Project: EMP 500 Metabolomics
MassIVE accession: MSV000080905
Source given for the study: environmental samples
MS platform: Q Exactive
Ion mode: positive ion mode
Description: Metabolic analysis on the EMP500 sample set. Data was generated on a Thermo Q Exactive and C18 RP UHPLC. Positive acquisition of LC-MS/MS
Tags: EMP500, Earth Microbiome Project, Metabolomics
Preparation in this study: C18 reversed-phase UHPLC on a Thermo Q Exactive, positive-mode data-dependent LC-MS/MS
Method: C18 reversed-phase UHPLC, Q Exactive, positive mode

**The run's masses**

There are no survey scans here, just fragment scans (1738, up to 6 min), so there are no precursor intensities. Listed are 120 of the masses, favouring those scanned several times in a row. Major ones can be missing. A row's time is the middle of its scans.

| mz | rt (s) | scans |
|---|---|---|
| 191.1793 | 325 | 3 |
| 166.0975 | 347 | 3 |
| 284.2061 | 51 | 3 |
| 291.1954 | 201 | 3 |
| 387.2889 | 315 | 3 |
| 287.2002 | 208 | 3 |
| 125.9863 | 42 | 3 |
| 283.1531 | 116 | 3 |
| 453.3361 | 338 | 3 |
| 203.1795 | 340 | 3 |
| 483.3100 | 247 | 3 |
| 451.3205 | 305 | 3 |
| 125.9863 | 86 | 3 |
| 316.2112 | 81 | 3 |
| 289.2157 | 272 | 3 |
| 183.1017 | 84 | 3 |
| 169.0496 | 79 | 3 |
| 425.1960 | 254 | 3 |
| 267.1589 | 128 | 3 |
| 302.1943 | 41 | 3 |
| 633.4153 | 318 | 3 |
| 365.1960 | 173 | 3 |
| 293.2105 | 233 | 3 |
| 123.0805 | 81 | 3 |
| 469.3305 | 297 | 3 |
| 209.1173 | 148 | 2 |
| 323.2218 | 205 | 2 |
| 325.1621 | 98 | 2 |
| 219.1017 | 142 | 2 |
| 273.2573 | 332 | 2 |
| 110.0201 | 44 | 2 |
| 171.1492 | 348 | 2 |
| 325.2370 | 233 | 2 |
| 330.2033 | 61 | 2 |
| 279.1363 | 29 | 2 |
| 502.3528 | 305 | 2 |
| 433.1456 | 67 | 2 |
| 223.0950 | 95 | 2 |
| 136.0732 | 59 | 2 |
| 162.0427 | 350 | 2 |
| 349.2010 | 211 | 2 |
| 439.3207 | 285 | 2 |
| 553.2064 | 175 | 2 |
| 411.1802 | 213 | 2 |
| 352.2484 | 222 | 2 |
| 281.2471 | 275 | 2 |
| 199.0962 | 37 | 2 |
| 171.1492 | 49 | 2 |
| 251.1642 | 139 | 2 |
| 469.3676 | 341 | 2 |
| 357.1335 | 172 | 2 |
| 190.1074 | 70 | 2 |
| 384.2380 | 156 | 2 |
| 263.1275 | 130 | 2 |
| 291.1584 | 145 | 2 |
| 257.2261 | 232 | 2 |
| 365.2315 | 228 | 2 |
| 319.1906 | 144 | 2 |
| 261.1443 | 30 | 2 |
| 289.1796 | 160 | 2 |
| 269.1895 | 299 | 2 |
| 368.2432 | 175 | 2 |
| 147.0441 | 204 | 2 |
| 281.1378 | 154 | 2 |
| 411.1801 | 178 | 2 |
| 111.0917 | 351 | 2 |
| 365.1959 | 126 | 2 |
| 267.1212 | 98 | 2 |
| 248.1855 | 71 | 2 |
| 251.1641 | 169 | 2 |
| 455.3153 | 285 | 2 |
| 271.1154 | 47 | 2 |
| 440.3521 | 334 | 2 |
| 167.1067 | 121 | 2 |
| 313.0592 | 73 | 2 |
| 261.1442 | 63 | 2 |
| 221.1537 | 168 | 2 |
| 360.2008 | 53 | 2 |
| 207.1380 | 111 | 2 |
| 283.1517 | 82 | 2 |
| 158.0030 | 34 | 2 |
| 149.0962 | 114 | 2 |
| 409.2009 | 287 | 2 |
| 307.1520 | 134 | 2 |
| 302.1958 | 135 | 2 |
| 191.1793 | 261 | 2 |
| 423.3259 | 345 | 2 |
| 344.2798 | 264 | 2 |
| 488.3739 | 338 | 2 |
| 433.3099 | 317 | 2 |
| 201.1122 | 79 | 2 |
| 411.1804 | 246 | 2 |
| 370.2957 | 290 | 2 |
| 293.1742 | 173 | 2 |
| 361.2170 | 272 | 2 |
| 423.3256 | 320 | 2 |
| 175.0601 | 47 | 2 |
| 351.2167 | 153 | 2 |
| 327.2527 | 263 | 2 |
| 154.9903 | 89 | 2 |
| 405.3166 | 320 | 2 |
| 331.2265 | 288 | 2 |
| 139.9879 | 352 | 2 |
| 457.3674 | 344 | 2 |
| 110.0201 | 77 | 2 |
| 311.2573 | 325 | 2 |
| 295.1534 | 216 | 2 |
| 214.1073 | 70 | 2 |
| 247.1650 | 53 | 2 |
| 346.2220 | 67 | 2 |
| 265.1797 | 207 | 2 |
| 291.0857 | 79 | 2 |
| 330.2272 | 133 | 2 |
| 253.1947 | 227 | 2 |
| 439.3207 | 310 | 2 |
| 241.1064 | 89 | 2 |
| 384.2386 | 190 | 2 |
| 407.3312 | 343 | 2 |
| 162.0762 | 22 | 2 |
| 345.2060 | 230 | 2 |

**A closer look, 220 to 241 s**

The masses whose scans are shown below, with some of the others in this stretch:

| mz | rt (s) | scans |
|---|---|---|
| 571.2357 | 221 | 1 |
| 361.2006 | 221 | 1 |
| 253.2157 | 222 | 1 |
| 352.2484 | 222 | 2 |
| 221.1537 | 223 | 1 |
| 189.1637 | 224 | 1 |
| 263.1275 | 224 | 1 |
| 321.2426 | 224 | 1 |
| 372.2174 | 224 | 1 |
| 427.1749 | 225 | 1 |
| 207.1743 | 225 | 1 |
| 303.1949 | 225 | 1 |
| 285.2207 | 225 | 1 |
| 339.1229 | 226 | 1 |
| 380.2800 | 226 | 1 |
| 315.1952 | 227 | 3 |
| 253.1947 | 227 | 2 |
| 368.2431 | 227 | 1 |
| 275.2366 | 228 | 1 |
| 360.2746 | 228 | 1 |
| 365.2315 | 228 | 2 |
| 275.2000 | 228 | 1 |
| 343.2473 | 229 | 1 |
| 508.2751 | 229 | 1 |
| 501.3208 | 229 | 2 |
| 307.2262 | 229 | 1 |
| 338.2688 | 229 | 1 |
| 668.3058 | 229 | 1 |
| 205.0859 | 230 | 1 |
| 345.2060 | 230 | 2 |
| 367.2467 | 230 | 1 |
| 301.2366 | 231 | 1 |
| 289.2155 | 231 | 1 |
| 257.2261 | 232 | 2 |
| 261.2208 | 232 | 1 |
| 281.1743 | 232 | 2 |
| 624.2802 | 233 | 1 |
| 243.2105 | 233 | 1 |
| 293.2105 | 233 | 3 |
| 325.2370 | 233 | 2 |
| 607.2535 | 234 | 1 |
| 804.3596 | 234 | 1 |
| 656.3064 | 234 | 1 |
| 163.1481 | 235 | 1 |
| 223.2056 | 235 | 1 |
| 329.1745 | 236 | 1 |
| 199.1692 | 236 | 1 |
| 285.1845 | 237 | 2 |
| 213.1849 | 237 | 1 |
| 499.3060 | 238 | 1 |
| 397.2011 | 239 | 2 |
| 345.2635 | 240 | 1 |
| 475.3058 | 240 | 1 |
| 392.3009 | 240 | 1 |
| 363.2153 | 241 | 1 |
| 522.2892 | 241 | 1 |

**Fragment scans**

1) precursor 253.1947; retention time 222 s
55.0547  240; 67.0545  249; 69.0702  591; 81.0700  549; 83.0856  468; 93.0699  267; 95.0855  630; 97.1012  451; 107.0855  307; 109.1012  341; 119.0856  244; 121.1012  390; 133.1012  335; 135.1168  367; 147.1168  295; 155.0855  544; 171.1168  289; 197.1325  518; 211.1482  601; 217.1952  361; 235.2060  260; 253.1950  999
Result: Composition C19H25+; not identified further. (p = 1.00).
Peaks: 253.1950 C19H25+ precursor; 211.1482 C16H19+ loss of C3H6; 197.1325 C15H17+ loss of C4H8; 171.1168 C13H15+ loss of C6H10; 155.0855 C12H11+ loss of C7H14; 119.0856 C9H11+ loss of C10H14; 109.1012 C8H13+ loss of C11H12; 107.0855 C8H11+ loss of C11H14; 97.1012 C7H13+ loss of C12H12; 95.0855 C7H11+ loss of C12H14; 93.0699 C7H9+ loss of C12H16; 83.0856 C6H11+ loss of C13H14; 81.0700 C6H9+ loss of C13H16; 69.0702 C5H9+ loss of C14H16; 67.0545 C5H7+ loss of C14H18; 55.0547 C4H7+ loss of C15H18

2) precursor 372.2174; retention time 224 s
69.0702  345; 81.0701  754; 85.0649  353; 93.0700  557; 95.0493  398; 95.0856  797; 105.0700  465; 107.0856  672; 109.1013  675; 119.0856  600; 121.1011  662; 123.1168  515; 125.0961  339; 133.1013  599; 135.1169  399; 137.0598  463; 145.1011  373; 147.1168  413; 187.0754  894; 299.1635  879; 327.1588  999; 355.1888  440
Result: Tentative composition C22H30NO4+. (p = 0.82).
Peaks: 355.1888 C22H27O4+ loss of NH3; 327.1588 C20H23O4+ loss of C2H7N; 299.1635 C19H23O3+ loss of C3H7NO; 187.0754 C12H11O2+ loss of C10H19NO2; 137.0598 C8H9O2+; 125.0961 C8H13O+; 119.0856 C9H11+; 109.1013 C8H13+; 107.0856 C8H11+; 105.0700 C8H9+; 95.0856 C7H11+; 95.0493 C6H7O+; 93.0700 C7H9+; 85.0649 C5H9O+; 81.0701 C6H9+; 69.0702 C5H9+

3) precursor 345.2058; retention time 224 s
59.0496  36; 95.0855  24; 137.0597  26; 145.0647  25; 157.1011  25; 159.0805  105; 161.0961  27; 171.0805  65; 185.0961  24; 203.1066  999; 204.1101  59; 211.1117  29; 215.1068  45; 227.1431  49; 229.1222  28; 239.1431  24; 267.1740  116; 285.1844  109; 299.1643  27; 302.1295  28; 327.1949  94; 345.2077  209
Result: Composition C21H29O4+; not identified further. (p = 1.00).
Peaks: 345.2077 C21H29O4+ precursor; 327.1949 C21H27O3+ loss of H2O; 285.1844 C19H25O2+ loss of C2H4O2; 267.1740 C19H23O+ loss of C2H6O3; 227.1431 C16H19O+ loss of C5H10O3; 215.1068 C14H15O2+ loss of C7H14O2; 203.1066 C13H15O2+ loss of C8H14O2; 171.0805 C12H11O+ loss of C9H18O3; 159.0805 C11H11O+ loss of C10H18O3

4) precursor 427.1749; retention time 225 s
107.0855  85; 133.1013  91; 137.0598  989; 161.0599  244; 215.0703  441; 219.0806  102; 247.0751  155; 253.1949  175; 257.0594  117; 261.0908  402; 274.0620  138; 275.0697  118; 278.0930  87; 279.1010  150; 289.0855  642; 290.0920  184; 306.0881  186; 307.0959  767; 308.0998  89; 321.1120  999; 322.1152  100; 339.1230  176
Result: Low-mass fragments fit 107.0855 C8H11+. Formula: undetermined. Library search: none.

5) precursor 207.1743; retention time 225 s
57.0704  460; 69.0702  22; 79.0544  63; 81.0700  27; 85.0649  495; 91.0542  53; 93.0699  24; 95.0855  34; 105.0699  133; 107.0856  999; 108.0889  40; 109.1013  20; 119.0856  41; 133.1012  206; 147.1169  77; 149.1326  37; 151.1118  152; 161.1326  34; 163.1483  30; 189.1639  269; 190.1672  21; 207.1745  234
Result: Composition C14H23O+; not identified further. (p = 1.00).
Peaks: 207.1745 C14H23O+ precursor; 189.1639 C14H21+ loss of H2O; 151.1118 C10H15O+ loss of C4H8; 119.0856 C9H11+ loss of C5H12O; 107.0856 C8H11+ loss of C6H12O; 105.0699 C8H9+ loss of C6H14O; 91.0542 C7H7+ loss of C7H16O; 85.0649 C5H9O+ loss of C9H14; 79.0544 C6H7+ loss of C8H16O; 57.0704 C4H9+ loss of C10H14O

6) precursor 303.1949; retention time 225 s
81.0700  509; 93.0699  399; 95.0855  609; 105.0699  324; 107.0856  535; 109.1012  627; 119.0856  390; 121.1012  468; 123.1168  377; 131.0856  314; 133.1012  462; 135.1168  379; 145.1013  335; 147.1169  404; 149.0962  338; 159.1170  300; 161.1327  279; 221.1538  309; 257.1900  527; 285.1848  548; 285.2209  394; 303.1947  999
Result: Composition C19H27O3+; not identified further. (p = 0.99).
Peaks: 303.1947 C19H27O3+ precursor; 285.1848 C19H25O2+ loss of H2O; 257.1900 C18H25O+ loss of CH2O2; 221.1538 C14H21O2+ loss of C5H6O; 161.1327 C12H17+ loss of C7H10O3; 149.0962 C10H13O+ loss of C9H14O2; 119.0856 C9H11+ loss of C10H16O3; 109.1012 C8H13+ loss of C11H14O3; 107.0856 C8H11+ loss of C11H16O3; 105.0699 C8H9+ loss of C11H18O3; 95.0855 C7H11+; 93.0699 C7H9+; 81.0700 C6H9+

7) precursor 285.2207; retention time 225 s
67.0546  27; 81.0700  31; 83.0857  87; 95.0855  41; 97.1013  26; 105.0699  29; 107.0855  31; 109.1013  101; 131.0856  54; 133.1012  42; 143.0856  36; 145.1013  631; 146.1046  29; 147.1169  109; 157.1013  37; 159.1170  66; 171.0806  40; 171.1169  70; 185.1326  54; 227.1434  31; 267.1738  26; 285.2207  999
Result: Composition C20H29O+; not identified further. (p = 1.00).
Peaks: 285.2207 C20H29O+ precursor; 227.1434 C16H19O+ loss of C4H10; 185.1326 C14H17+ loss of C6H12O; 171.1169 C13H15+ loss of C7H14O; 171.0806 C12H11O+ loss of C8H18; 157.1013 C12H13+ loss of C8H16O; 143.0856 C11H11+ loss of C9H18O; 109.1013 C8H13+ loss of C12H16O; 107.0855 C8H11+ loss of C12H18O; 105.0699 C8H9+ loss of C12H20O; 97.1013 C7H13+ loss of C13H16O; 95.0855 C7H11+ loss of C13H18O; 83.0857 C6H11+; 81.0700 C6H9+; 67.0546 C5H7+

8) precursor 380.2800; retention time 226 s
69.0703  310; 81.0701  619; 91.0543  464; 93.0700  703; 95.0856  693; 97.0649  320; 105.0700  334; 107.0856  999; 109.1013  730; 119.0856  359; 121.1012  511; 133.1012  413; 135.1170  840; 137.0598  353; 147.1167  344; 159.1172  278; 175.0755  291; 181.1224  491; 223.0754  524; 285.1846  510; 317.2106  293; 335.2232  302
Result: Ion C22H38NO4+, likely [M+NH4]+ of C22H34O4; structure open. (p = 0.82).
Peaks: 335.2232 C20H31O4+ loss of C2H7N; 317.2106 C20H29O3+; 285.1846 C19H25O2+; 181.1224 C11H17O2+ loss of C11H21NO2; 175.0755 C11H11O2+; 137.0598 C8H9O2+; 119.0856 C9H11+; 109.1013 C8H13+; 107.0856 C8H11+; 105.0700 C8H9+; 97.0649 C6H9O+; 95.0856 C7H11+; 93.0700 C7H9+; 91.0543 C7H7+; 81.0701 C6H9+; 69.0703 C5H9+

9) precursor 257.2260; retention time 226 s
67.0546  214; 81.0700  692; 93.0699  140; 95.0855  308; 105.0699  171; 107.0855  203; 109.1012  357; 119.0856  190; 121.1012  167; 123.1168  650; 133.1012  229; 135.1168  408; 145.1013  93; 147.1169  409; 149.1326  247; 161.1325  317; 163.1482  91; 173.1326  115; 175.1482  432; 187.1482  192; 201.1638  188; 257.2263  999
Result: Composition C19H29+; not identified further. (p = 1.00).
Peaks: 257.2263 C19H29+ precursor; 201.1638 C15H21+ loss of C4H8; 187.1482 C14H19+ loss of C5H10; 175.1482 C13H19+ loss of C6H10; 163.1482 C12H19+ loss of C7H10; 161.1325 C12H17+ loss of C7H12; 149.1326 C11H17+ loss of C8H12; 119.0856 C9H11+ loss of C10H18; 109.1012 C8H13+ loss of C11H16; 107.0855 C8H11+ loss of C11H18; 105.0699 C8H9+ loss of C11H20; 95.0855 C7H11+ loss of C12H18; 93.0699 C7H9+ loss of C12H20; 81.0700 C6H9+ loss of C13H20; 67.0546 C5H7+ loss of C14H22

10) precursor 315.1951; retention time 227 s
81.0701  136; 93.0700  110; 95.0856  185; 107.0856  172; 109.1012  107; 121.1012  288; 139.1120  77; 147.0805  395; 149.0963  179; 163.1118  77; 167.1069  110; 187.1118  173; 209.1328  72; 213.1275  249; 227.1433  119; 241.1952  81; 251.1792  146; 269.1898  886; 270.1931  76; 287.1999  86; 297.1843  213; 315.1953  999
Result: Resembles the [M+H-H2O]+ spectrum of 7-hydroxy-1,4a-dimethyl-9-oxo-7-propan-2-yl-2,3,4,4b,5,6,10,10a-octahydrophenanthrene-1-carboxylic acid (CC(C)C1(O)C=C2C(=O)CC3C(C)(C(=O)O)CCCC3(C)C2CC1, m/z 317.2111); the precursor differs by -H2. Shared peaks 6, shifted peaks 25. Ion formula C20H27O3+. Treat the relationship as a lead only.
Peaks: 315.1953 C20H27O3+ precursor; 297.1843 C20H25O2+ loss of H2O; 269.1898 C19H25O+ loss of CH2O2; 251.1792 C19H23+ loss of CH2O2 + H2O; 241.1952 C18H25+ loss of C2H2O3; 227.1433 C16H19O+ loss of C4H8O2; 213.1275 C15H17O+ loss of C5H10O2; 209.1328 C16H17+ loss of C4H10O3; 187.1118 C13H15O+ loss of C7H12O2; 163.1118 C11H15O+ loss of C9H12O2; 149.0963 C10H13O+ loss of C10H14O2; 147.0805 C10H11O+ loss of C10H16O2; 139.1120 C9H15O+ loss of C11H12O2; 109.1012 C8H13+; 107.0856 C8H11+; 95.0856 C7H11+; 93.0700 C7H9+; 81.0701 C6H9+

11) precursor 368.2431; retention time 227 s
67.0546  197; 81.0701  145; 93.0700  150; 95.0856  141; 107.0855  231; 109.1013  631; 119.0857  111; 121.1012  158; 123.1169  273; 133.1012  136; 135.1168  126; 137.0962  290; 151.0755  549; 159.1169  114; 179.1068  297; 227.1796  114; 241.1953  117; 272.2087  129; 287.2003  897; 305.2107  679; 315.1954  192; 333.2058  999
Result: Ion C20H34NO5+, likely [M+NH4]+ of C20H30O5; structure open. (p = 0.98).
Peaks: 333.2058 C20H29O4+ loss of H2O + NH3; 315.1954 C20H27O3+ loss of 2 H2O + NH3; 305.2107 C19H29O3+ loss of CH5NO2; 287.2003 C19H27O2+; 241.1953 C18H25+; 227.1796 C17H23+; 179.1068 C11H15O2+ loss of C9H19NO3; 151.0755 C9H11O2+; 137.0962 C9H13O+; 119.0857 C9H11+; 109.1013 C8H13+; 107.0855 C8H11+; 95.0856 C7H11+; 93.0700 C7H9+; 81.0701 C6H9+; 67.0546 C5H7+

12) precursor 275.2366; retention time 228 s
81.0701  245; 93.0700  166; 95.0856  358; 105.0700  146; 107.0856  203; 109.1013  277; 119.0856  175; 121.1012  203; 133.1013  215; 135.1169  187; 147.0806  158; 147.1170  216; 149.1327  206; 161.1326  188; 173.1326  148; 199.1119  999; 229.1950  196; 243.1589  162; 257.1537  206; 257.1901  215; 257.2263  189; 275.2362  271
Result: Ion C19H31O+, likely [M+H]+ of C19H30O; structure open. (p = 0.85).
Candidates for C19H30O [M+H]+, with the chance of each: 0.17 Androstenol, CC12C=CCC1C1CCC3CC(O)CCC3(C)C1CC2; 0.06 CC12CCCCC1CCC1C3CCCC3(C=O)CCC12; 0.03 C=CC1(C)CCC2C(=CCC3C(CO)CCCC23C)C1; 0.74 not listed
Peaks: 275.2362 C19H31O+ precursor; 257.2263 C19H29+ loss of H2O; 229.1950 C17H25+ loss of C2H6O; 161.1326 C12H17+ loss of C7H14O; 149.1327 C11H17+ loss of C8H14O; 147.0806 C10H11O+ loss of C9H20; 119.0856 C9H11+ loss of C10H20O; 109.1013 C8H13+ loss of C11H18O; 107.0856 C8H11+ loss of C11H20O; 105.0700 C8H9+ loss of C11H22O; 95.0856 C7H11+ loss of C12H20O; 93.0700 C7H9+ loss of C12H22O; 81.0701 C6H9+ loss of C13H22O

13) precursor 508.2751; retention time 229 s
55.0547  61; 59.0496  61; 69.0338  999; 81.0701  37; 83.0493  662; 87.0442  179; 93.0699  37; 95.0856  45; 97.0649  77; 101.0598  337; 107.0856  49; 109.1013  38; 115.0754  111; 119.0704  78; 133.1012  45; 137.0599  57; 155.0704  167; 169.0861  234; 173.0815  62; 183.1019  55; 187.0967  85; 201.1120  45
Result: Ion C23H42NO11+, likely [M+NH4]+ of C23H38O11; structure open. (p = 0.96).
Peaks: 201.1120 C10H17O4+; 187.0967 C9H15O4+; 183.1019 C10H15O3+; 173.0815 C8H13O4+; 169.0861 C9H13O3+; 155.0704 C8H11O3+; 137.0599 C8H9O2+; 119.0704 C5H11O3+; 115.0754 C6H11O2+; 107.0856 C8H11+; 101.0598 C5H9O2+; 97.0649 C6H9O+; 95.0856 C7H11+; 87.0442 C4H7O2+; 83.0493 C5H7O+; 69.0338 C4H5O+; 59.0496 C3H7O+; 55.0547 C4H7+

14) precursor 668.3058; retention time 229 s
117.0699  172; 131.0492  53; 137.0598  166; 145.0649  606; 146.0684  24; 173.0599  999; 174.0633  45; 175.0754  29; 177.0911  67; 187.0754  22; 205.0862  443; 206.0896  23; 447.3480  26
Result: Tentative composition C36H46NO11+. (p = 0.59).
Peaks: 205.0862 C12H13O3+; 177.0911 C11H13O2+; 173.0599 C11H9O2+; 145.0649 C10H9O+; 137.0598 C8H9O2+; 131.0492 C9H7O+; 117.0699 C9H9+

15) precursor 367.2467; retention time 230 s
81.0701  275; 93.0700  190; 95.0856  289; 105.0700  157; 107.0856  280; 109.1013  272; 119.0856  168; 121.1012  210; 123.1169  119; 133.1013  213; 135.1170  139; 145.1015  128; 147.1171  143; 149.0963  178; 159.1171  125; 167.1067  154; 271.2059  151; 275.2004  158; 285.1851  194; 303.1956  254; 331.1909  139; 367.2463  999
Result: Ion C21H35O5+, likely [M+H]+ of C21H34O5; structure open. (p = 0.84).
Peaks: 367.2463 C21H35O5+ precursor; 303.1956 C19H27O3+; 285.1851 C19H25O2+; 275.2004 C18H27O2+ loss of C3H8O3; 271.2059 C19H27O+; 167.1067 C10H15O2+; 149.0963 C10H13O+; 119.0856 C9H11+; 109.1013 C8H13+; 107.0856 C8H11+; 105.0700 C8H9+; 95.0856 C7H11+; 93.0700 C7H9+; 81.0701 C6H9+

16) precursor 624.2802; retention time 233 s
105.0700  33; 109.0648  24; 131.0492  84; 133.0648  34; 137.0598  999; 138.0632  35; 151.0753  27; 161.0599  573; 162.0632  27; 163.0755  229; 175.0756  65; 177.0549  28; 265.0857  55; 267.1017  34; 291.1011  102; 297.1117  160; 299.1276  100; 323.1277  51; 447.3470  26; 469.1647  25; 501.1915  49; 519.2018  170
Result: Tentative composition C34H42NO10+. Another ion of the same compound would help confirm this. (p = 0.73).
Peaks: 519.2018 C30H31O8+ loss of C4H11NO2; 323.1277 C20H19O4+; 299.1276 C18H19O4+; 297.1117 C18H17O4+; 291.1011 C19H15O3+; 265.0857 C17H13O3+; 175.0756 C11H11O2+; 163.0755 C10H11O2+; 161.0599 C10H9O2+; 137.0598 C8H9O2+; 131.0492 C9H7O+

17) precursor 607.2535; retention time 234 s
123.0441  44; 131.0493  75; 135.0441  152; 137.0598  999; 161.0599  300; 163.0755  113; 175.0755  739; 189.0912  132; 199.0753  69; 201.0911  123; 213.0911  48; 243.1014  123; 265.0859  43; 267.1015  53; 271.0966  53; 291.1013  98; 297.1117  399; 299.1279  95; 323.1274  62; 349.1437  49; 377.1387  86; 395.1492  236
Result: Tentative composition C34H39O10+. (p = 0.76).
Peaks: 395.1492 C23H23O6+; 377.1387 C23H21O5+; 349.1437 C22H21O4+; 323.1274 C20H19O4+; 299.1279 C18H19O4+; 297.1117 C18H17O4+; 291.1013 C19H15O3+; 271.0966 C16H15O4+; 267.1015 C17H15O3+; 265.0859 C17H13O3+; 243.1014 C15H15O3+; 213.0911 C14H13O2+; 201.0911 C13H13O2+; 199.0753 C13H11O2+; 189.0912 C12H13O2+; 175.0755 C11H11O2+; 163.0755 C10H11O2+; 161.0599 C10H9O2+; 137.0598 C8H9O2+; 135.0441 C8H7O2+; 131.0493 C9H7O+; 123.0441 C7H7O2+

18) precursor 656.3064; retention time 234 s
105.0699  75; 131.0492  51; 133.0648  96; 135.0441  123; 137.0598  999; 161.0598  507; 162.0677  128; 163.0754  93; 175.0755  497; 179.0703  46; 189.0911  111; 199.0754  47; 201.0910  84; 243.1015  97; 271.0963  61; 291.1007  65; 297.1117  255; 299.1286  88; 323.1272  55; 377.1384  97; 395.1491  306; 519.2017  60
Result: Tentative composition C35H46NO11+. (p = 0.57).
Peaks: 395.1491 C23H23O6+; 377.1384 C23H21O5+; 323.1272 C20H19O4+; 299.1286 C18H19O4+; 297.1117 C18H17O4+; 291.1007 C19H15O3+; 271.0963 C16H15O4+; 243.1015 C15H15O3+; 201.0910 C13H13O2+; 199.0754 C13H11O2+; 189.0911 C12H13O2+; 179.0703 C10H11O3+; 175.0755 C11H11O2+; 163.0754 C10H11O2+; 162.0677 C10H10O2+•; 161.0598 C10H9O2+; 137.0598 C8H9O2+; 135.0441 C8H7O2+; 133.0648 C9H9O+; 131.0492 C9H7O+; 105.0699 C8H9+

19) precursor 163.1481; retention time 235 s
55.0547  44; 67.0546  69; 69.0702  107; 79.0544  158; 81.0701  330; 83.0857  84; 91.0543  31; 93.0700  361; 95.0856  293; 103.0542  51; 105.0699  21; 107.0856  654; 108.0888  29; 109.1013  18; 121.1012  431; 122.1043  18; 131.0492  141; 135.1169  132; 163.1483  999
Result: Composition C12H19+; not identified further. (p = 1.00).
Peaks: 163.1483 C12H19+ precursor; 107.0856 C8H11+ loss of C4H8; 95.0856 C7H11+ loss of C5H8; 93.0700 C7H9+ loss of C5H10; 91.0543 C7H7+ loss of C5H12; 83.0857 C6H11+ loss of C6H8; 81.0701 C6H9+ loss of C6H10; 79.0544 C6H7+ loss of C6H12; 69.0702 C5H9+ loss of C7H10; 67.0546 C5H7+ loss of C7H12; 55.0547 C4H7+ loss of C8H12

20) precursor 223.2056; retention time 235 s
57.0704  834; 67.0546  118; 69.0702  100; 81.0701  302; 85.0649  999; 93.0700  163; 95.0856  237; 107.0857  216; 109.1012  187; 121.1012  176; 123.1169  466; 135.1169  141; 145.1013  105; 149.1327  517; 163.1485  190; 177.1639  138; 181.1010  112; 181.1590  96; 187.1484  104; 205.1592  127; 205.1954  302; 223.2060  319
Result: Ion C15H27O+, likely [M+H]+ of C15H26O; structure open. (p = 0.74).
Peaks: 223.2060 C15H27O+ precursor; 205.1954 C15H25+ loss of H2O; 181.1590 C12H21O+ loss of C3H6; 177.1639 C13H21+ loss of C2H6O; 163.1485 C12H19+ loss of C3H8O; 149.1327 C11H17+ loss of C4H10O; 109.1012 C8H13+ loss of C7H14O; 107.0857 C8H11+ loss of C7H16O; 95.0856 C7H11+ loss of C8H16O; 93.0700 C7H9+ loss of C8H18O; 85.0649 C5H9O+ loss of C10H18; 81.0701 C6H9+ loss of C9H18O; 69.0702 C5H9+ loss of C10H18O; 67.0546 C5H7+ loss of C10H20O; 57.0704 C4H9+ loss of C11H18O

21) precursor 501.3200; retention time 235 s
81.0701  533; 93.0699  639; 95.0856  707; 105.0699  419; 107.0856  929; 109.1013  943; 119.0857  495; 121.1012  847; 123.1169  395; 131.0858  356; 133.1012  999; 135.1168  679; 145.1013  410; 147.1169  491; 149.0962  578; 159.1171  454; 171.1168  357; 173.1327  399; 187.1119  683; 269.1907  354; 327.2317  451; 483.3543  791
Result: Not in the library, but it fragments like Alisol C monoacetate (CC(=O)OC(CC(C)C1=C2CC(O)C3C4(C)CCC(=O)C(C)(C)C4CCC3(C)C2(C)CC1=O)C1OC1(C)C) offset by -28.0313 = -C2H4. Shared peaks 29, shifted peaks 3. So [M+H]+ of C30H44O6. The scaffold is a hypothesis.
Peaks: 187.1119 C13H15O+; 171.1168 C13H15+; 149.0962 C10H13O+; 119.0857 C9H11+; 109.1013 C8H13+; 107.0856 C8H11+; 105.0699 C8H9+; 95.0856 C7H11+; 93.0699 C7H9+; 81.0701 C6H9+

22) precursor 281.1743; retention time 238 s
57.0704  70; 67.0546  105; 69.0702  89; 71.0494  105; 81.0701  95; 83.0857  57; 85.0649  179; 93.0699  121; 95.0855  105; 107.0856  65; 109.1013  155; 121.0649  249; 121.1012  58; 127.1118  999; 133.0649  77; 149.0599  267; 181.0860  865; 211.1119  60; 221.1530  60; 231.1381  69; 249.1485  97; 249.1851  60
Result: Ion C16H25O4+, likely [M+H]+ of C16H24O4; structure open. (p = 0.96).
Peaks: 249.1485 C15H21O3+ loss of CH4O; 231.1381 C15H19O2+; 221.1530 C14H21O2+ loss of C2H4O2; 211.1119 C15H15O+; 181.0860 C10H13O3+ loss of C6H12O; 149.0599 C9H9O2+ loss of C7H16O2; 133.0649 C9H9O+ loss of C7H16O3; 127.1118 C8H15O+ loss of C8H10O3; 121.0649 C8H9O+ loss of C8H16O3; 109.1013 C8H13+ loss of C8H12O4; 107.0856 C8H11+ loss of C8H14O4; 95.0855 C7H11+ loss of C9H14O4; 93.0699 C7H9+ loss of C9H16O4; 85.0649 C5H9O+ loss of C11H16O3; 83.0857 C6H11+ loss of C10H14O4; 81.0701 C6H9+; 71.0494 C4H7O+; 69.0702 C5H9+; 67.0546 C5H7+; 57.0704 C4H9+

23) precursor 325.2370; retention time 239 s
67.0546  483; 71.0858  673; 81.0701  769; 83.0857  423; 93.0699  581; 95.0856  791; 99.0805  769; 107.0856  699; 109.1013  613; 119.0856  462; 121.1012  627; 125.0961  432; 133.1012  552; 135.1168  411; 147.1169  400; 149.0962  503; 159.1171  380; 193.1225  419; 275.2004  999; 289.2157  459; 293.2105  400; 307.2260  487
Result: Composition C19H33O4+; not identified further. (p = 1.00).
Peaks: 307.2260 C19H31O3+ loss of H2O; 293.2105 C18H29O3+ loss of CH4O; 289.2157 C19H29O2+ loss of 2 H2O; 275.2004 C18H27O2+; 193.1225 C12H17O2+ loss of C7H16O2; 149.0962 C10H13O+ loss of C9H20O3; 125.0961 C8H13O+; 119.0856 C9H11+; 109.1013 C8H13+; 107.0856 C8H11+; 99.0805 C6H11O+; 95.0856 C7H11+; 93.0699 C7H9+; 83.0857 C6H11+; 81.0701 C6H9+; 71.0858 C5H11+; 67.0546 C5H7+

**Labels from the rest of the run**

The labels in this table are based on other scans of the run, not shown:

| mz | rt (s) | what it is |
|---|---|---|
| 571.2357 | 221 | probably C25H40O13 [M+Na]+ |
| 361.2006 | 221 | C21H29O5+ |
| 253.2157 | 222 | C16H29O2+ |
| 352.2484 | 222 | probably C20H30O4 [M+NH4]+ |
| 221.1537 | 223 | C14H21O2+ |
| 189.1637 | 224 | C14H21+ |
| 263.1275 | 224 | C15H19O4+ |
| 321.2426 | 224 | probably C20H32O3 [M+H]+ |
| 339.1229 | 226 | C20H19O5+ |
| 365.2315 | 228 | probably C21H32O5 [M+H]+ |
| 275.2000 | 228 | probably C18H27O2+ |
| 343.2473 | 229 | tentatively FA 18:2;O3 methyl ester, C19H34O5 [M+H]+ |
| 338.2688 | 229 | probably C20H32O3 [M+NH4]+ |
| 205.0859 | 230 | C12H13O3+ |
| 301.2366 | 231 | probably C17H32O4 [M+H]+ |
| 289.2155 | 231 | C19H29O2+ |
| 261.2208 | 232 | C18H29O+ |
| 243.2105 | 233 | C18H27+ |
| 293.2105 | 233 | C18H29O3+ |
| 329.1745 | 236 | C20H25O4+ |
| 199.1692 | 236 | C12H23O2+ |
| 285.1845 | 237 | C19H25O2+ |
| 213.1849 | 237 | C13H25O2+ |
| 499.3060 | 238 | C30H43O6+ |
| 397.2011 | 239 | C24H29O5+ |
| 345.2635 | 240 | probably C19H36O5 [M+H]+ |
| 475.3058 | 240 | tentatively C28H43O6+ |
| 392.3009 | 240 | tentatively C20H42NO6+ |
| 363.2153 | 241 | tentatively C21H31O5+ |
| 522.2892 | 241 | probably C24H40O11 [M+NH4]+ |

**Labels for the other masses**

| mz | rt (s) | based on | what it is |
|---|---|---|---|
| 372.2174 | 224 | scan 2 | tentatively C22H30NO4+ |
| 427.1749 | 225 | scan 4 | unassigned |
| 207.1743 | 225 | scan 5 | C14H23O+ |
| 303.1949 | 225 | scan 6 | C19H27O3+ |
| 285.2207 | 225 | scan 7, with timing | probably [M+H-2H2O]+ of the molecule that gives 321.2426 (C20H32O3) |
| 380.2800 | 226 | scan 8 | probably C22H34O4 [M+NH4]+ |
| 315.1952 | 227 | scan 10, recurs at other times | C20H27O3+ (perhaps background, or a peak's tail) |
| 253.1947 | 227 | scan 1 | C19H25+ |
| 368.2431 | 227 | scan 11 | probably C20H30O5 [M+NH4]+ |
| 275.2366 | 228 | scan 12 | probably C19H30O [M+H]+ |
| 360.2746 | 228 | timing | probably [M+NH4]+ of the molecule that gives 343.2473 (tentatively FA 18:2;O3 methyl ester) |
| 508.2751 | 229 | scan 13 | probably C23H38O11 [M+NH4]+ |
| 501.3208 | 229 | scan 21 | probably C30H44O6 [M+H]+ |
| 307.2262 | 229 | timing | probably [M+H-2H2O]+ of the molecule that gives 343.2473 (tentatively FA 18:2;O3 methyl ester) |
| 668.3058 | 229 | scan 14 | tentatively C36H46NO11+ |
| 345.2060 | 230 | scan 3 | C21H29O4+ |
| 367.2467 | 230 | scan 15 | probably C21H34O5 [M+H]+ |
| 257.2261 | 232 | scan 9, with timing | probably [M+H-H2O]+ of the molecule that gives 275.2366 (C19H30O) |
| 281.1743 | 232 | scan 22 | probably C16H24O4 [M+H]+ |
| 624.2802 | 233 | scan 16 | tentatively C34H42NO10+ |
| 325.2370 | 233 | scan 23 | C19H33O4+ |
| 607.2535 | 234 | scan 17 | tentatively C34H39O10+ |
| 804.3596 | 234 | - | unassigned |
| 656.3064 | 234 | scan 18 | tentatively C35H46NO11+ |
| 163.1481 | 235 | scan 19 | C12H19+ |
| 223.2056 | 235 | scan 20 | probably C15H26O [M+H]+ |

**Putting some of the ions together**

- At 224 s, 2 masses probably come from one molecule, C20H32O3: 321.2426 [M+H]+ and 285.2207 [M+H-2H2O]+.
- At 228 s, 2 masses probably come from one molecule, C19H30O: 275.2366 [M+H]+ and 257.2261 [M+H-H2O]+.
- At 229 s, 3 masses probably come from one molecule, tentatively FA 18:2;O3 methyl ester (C19H34O5): 343.2473 [M+H]+, 360.2746 [M+NH4]+ and 307.2262 [M+H-2H2O]+.